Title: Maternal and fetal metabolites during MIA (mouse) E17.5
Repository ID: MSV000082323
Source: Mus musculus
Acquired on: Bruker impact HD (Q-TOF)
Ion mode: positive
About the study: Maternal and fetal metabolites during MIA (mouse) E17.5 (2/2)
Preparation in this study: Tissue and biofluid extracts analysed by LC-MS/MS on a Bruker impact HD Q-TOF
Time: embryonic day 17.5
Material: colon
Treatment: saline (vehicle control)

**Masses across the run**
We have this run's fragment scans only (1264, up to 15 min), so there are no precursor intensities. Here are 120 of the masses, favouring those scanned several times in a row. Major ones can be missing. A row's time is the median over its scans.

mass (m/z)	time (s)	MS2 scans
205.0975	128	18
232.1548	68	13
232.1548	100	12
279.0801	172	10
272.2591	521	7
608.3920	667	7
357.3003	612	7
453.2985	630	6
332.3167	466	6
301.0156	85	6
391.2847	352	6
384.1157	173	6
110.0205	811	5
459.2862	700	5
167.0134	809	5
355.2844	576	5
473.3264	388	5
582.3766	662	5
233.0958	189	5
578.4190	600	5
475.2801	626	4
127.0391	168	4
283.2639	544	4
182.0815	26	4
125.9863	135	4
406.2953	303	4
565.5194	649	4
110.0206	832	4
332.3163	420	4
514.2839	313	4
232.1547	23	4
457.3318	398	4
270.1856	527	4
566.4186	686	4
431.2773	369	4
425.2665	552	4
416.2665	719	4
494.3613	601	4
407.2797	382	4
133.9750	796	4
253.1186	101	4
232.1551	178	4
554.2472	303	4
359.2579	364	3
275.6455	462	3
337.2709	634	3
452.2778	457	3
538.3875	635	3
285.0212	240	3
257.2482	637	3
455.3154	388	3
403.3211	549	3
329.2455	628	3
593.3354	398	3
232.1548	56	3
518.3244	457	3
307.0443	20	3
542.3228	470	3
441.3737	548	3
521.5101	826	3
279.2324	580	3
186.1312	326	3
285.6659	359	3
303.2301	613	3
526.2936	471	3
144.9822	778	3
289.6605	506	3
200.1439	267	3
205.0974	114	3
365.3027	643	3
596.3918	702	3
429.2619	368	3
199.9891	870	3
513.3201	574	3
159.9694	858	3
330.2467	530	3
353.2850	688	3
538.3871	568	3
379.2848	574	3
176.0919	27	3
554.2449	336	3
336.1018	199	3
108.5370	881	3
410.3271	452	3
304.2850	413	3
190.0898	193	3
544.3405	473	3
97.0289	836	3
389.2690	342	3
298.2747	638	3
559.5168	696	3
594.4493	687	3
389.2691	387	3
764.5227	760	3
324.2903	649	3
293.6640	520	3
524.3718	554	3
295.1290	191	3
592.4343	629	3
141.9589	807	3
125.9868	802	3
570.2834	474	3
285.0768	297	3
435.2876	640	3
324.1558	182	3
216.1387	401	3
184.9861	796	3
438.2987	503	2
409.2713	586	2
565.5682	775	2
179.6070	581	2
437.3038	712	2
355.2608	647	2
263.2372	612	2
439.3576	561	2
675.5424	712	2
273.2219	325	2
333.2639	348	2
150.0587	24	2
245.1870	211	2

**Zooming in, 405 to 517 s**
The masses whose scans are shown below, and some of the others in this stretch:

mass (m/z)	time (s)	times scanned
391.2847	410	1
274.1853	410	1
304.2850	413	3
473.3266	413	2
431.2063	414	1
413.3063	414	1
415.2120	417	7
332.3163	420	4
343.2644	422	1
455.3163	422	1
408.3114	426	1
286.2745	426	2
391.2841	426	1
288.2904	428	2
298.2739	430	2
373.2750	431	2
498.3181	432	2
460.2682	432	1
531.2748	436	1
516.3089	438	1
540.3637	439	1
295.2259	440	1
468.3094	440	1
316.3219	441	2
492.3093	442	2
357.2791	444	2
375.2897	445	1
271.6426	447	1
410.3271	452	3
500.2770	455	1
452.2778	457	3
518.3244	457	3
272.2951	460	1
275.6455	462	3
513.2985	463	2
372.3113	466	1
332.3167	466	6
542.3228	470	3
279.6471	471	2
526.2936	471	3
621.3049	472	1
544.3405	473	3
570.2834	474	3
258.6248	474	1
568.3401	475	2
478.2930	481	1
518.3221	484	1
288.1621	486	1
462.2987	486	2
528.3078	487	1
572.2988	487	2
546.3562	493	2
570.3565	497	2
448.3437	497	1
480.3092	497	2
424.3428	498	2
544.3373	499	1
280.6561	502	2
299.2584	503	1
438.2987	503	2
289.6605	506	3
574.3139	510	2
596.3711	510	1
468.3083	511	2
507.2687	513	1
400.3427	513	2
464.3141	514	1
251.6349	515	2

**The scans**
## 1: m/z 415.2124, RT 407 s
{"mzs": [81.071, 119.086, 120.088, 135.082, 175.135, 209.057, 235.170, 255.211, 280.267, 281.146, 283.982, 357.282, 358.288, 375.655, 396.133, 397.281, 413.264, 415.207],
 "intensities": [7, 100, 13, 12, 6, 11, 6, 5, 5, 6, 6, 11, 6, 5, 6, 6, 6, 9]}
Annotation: The ion is C24H31O6+.
Peak formulas, by exact mass:
  81.071 C6H9+
  119.086 C9H11+
  135.082 C9H11O+
  235.170 C15H23O2+
  255.211 C19H27+

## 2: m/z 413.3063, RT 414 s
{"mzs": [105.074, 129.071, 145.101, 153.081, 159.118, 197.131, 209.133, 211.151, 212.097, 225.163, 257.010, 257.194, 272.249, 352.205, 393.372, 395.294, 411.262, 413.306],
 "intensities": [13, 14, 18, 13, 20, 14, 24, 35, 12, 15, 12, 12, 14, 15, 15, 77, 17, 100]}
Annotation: Ion formula probably C27H41O3+.

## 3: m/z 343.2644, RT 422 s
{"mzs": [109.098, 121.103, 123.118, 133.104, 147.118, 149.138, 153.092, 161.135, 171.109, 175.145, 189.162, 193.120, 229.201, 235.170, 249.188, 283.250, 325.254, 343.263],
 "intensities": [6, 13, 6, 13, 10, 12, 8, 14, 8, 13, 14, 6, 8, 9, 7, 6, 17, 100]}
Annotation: The ion is C23H35O2+. This scan alone may not settle the call.

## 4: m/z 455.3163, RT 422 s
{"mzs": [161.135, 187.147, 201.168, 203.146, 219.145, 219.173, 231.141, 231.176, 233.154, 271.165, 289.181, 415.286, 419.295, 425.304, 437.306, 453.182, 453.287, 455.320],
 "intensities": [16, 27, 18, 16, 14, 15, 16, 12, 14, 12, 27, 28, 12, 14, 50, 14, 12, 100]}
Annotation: Losses from the precursor: H2O to 437.306, 2 H2O to 419.295.

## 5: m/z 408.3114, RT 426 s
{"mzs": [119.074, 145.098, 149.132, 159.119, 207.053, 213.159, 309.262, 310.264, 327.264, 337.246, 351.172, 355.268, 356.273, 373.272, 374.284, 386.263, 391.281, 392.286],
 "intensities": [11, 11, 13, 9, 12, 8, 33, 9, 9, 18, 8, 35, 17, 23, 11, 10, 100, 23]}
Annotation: The ion is C24H42NO4+.

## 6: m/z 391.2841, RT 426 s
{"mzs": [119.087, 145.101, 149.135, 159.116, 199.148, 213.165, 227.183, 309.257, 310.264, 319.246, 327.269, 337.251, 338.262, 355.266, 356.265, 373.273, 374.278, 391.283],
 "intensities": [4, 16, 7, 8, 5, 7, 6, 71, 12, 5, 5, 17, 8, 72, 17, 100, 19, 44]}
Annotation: The ion is C24H39O4+. This scan alone may not settle the call.

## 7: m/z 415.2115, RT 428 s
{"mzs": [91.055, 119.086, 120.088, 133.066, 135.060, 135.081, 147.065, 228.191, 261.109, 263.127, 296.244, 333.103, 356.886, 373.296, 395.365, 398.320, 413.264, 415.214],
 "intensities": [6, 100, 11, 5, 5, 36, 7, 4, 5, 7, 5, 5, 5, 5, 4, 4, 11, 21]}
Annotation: The ion is C24H31O6+.
Peak formulas, by exact mass:
  91.055 C7H7+
  119.086 C9H11+
  133.066 C9H9O+
  135.081 C9H11O+
  147.065 C6H11O4+
  415.214 C24H31O6+ precursor

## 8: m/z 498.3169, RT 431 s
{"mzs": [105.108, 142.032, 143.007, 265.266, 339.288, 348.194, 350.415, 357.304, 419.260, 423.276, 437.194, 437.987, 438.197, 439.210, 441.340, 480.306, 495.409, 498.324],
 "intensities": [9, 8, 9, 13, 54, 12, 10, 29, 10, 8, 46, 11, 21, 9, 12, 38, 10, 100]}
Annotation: Losses from the precursor: H2O to 480.306.

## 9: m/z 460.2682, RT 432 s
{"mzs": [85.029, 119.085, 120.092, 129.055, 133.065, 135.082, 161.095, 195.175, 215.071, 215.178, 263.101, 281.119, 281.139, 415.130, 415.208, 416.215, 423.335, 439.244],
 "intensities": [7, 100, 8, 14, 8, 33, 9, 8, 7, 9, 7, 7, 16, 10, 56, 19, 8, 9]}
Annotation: Fragments with one fitting formula: 129.055 C6H9O3+, 119.085 C9H11+.

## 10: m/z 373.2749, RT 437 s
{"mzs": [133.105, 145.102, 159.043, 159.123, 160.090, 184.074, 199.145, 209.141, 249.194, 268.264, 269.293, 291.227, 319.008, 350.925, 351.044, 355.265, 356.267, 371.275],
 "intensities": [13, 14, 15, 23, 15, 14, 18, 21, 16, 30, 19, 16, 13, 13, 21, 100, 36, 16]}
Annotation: Losses from the precursor: H2O to 355.265.

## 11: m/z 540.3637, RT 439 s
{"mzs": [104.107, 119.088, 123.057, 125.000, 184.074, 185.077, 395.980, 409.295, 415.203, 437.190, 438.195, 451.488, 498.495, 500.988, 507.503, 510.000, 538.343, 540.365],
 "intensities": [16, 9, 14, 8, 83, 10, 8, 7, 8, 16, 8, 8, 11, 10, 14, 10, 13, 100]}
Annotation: No annotation.

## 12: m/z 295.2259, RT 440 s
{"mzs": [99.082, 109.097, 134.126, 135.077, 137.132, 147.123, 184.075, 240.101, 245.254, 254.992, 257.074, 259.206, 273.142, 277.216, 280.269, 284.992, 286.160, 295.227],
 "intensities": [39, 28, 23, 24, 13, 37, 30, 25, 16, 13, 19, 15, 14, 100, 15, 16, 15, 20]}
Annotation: Losses from the precursor: H2O to 277.216, 2 H2O to 259.206.

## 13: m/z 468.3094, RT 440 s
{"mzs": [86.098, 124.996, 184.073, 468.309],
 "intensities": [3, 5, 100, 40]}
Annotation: The ion is C22H47NO7P+. This scan alone may not settle the call.
Peak formulas, by exact mass:
  184.073 C5H15NO4P+
  468.309 C22H47NO7P+ precursor

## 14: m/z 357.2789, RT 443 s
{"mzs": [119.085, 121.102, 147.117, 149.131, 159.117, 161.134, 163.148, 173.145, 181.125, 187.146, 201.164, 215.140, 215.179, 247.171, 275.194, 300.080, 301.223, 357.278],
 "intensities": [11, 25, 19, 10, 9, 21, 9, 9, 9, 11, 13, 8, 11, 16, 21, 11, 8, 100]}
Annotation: The ion is C24H37O2+.

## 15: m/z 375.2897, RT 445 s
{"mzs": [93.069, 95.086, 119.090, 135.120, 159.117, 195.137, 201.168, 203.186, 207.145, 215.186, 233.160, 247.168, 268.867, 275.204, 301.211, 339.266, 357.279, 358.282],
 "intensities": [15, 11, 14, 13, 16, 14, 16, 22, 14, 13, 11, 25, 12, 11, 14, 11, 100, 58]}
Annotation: The ion is C24H39O3+. Some main peaks are unassigned, so the spectrum may be mixed.

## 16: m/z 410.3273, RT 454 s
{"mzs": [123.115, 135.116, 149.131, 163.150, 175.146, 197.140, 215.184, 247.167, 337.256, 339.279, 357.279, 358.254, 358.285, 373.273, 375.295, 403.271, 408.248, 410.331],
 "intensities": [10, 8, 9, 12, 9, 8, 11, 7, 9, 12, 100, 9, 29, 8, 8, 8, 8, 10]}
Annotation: The ion is C24H44NO4+. Class: Steroids and steroid derivatives.
Peak formulas, by exact mass:
  357.279 C24H37O2+ (loss of 2 H2O + NH3)

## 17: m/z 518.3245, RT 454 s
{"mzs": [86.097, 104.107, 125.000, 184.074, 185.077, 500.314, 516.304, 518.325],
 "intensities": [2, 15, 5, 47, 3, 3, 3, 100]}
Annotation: [M+H]+ of LPC 18:3, C26H48NO7P (rule-based lipid annotation).
Peak formulas, by exact mass:
  86.097 C5H12N+
  104.107 C5H14NO+
  125.000 C2H6O4P+
  184.074 C5H15NO4P+
  500.314 C26H47NO6P+ (loss of H2O)
  518.325 C26H49NO7P+ precursor

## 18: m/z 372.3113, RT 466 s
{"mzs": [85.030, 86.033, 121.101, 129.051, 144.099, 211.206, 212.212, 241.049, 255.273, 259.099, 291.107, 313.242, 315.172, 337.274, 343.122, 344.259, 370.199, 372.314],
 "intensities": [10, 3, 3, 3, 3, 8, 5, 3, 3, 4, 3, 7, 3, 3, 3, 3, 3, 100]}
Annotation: Ion formula probably C21H42NO4+.

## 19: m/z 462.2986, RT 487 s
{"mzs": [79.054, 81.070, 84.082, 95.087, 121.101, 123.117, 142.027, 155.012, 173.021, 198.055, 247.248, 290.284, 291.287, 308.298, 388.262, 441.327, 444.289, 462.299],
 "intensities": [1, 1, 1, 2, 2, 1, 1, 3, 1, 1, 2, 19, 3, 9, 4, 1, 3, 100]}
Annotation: Likely the lipid LPE O-18:3 (C23H44NO6P, [M+H]+).
Peak formulas, by exact mass:
  79.054 C6H7+
  81.070 C6H9+
  121.101 C9H13+
  123.117 C9H15+
  142.027 C2H9NO4P+
  173.021 C3H10O6P+
  290.284 C20H36N+
  388.262 C20H39NO4P+ (loss of C3H6O2)
  444.289 C23H43NO5P+ (loss of H2O)
  462.299 C23H45NO6P+ precursor

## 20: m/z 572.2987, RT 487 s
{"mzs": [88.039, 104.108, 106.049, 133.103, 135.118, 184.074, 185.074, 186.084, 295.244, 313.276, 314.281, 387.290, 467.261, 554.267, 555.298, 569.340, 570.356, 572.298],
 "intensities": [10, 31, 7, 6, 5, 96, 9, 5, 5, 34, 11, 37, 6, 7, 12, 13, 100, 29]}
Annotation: Ion formula probably C28H47NO9P+. Class: Glycerophospholipids. This scan alone may not settle the call.
Peak formulas, by exact mass:
  88.039 C3H6NO2+
  106.049 C3H8NO3+
  184.074 C5H15NO4P+
  295.244 C22H31+
  313.276 C22H35N+•
  387.290 C25H39O3+
  555.298 C28H46NO8P+•
  572.298 C28H47NO9P+ precursor

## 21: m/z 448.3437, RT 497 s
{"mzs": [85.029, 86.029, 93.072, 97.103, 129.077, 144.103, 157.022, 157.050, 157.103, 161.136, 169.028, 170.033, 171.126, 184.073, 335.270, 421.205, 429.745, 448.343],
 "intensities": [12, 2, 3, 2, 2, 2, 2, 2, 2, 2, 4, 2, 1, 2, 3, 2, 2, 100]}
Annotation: The ion is C27H46NO4+. This scan alone may not settle the call.

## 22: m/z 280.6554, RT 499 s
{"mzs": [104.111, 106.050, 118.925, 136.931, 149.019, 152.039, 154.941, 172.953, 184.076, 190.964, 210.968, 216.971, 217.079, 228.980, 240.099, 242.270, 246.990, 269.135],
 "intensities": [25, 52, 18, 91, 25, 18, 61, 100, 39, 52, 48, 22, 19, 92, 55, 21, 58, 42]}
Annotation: Reads as inorganic or metal-containing ion.

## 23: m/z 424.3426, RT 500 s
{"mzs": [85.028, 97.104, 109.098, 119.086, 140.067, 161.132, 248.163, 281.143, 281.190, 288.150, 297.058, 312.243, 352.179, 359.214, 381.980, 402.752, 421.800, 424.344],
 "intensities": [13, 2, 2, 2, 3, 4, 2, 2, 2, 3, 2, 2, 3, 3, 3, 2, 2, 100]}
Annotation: Ion formula probably C25H46NO4+.

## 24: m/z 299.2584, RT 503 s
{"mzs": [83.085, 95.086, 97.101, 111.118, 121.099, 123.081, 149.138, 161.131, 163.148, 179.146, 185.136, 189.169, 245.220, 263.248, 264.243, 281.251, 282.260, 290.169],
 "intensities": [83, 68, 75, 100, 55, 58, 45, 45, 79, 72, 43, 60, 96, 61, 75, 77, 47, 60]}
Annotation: The ion is C18H35O3+. Some main peaks are unassigned, so the spectrum may be mixed.

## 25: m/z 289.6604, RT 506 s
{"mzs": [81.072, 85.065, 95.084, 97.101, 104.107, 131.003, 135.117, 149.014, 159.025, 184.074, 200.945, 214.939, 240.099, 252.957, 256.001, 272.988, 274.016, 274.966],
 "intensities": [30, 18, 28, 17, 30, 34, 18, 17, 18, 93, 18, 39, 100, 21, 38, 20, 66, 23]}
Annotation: Fragments with one fitting formula: 85.065 C5H9O+.

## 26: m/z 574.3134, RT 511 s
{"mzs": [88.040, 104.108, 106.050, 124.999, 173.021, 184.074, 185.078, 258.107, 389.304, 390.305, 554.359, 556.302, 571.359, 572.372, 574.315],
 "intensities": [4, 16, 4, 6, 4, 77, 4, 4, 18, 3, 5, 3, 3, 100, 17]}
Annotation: The ion is C28H49NO9P+.

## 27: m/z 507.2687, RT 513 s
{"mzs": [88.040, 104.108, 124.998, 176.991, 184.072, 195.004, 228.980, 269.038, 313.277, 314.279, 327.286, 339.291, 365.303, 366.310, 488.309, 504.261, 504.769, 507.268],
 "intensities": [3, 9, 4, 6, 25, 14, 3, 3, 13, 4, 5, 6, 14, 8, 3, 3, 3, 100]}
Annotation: Fragments with one fitting formula: 88.040 C3H6NO2+.

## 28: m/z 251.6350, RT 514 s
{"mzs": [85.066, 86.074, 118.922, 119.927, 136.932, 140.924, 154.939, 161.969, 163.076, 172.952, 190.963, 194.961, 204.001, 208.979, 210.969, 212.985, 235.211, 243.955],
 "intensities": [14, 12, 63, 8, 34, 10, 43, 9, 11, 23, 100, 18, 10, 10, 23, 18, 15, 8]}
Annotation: Reads as inorganic or metal-containing ion.

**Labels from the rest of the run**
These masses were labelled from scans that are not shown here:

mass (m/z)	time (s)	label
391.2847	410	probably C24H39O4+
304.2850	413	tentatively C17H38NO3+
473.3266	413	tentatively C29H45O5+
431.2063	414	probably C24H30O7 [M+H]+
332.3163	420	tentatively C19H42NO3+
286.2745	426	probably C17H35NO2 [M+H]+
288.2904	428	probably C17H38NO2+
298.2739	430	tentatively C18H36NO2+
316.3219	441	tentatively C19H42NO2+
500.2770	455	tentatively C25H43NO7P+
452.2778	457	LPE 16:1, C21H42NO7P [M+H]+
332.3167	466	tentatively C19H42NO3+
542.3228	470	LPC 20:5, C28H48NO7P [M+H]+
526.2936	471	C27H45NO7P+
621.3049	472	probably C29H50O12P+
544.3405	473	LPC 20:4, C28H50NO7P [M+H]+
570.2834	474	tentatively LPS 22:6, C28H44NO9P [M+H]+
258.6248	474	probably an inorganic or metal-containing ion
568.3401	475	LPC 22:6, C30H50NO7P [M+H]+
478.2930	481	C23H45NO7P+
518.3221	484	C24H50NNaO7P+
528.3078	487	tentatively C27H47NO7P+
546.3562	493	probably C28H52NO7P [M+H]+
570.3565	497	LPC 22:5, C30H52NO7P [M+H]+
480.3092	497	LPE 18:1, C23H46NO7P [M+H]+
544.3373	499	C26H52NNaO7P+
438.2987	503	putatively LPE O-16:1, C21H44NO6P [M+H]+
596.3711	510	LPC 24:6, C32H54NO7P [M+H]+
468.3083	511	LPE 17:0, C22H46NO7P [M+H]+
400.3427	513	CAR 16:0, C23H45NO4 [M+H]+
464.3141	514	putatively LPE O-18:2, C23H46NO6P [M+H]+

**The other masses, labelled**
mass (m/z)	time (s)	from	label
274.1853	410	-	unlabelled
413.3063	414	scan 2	tentatively C27H41O3+
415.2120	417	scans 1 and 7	C24H31O6+
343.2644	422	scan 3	probably C23H35O2+
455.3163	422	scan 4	unlabelled
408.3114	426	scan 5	probably C24H42NO4+
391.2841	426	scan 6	probably C24H39O4+
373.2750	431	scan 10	unlabelled
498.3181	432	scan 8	unlabelled
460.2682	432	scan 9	unlabelled
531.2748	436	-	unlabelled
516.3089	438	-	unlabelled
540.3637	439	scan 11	unlabelled
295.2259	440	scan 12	unlabelled
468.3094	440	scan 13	probably C22H47NO7P+
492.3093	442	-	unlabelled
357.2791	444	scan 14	probably C24H37O2+
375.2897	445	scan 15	probably C24H39O3+ (the spectrum may be mixed)
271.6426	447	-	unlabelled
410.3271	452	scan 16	C24H44NO4+
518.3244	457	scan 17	LPC 18:3, C26H48NO7P [M+H]+
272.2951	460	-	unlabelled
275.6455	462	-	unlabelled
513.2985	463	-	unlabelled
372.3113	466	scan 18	tentatively C21H42NO4+
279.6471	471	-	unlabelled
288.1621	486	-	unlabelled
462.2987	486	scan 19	likely LPE O-18:3, C23H44NO6P [M+H]+
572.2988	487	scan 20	tentatively C28H47NO9P+
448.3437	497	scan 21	probably C27H46NO4+
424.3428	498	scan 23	tentatively C25H46NO4+
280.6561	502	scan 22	probably an inorganic or metal-containing ion
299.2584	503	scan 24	probably C18H35O3+ (the spectrum may be mixed)
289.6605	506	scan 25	unlabelled
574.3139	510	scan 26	probably C28H49NO9P+
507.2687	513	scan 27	unlabelled
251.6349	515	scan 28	probably an inorganic or metal-containing ion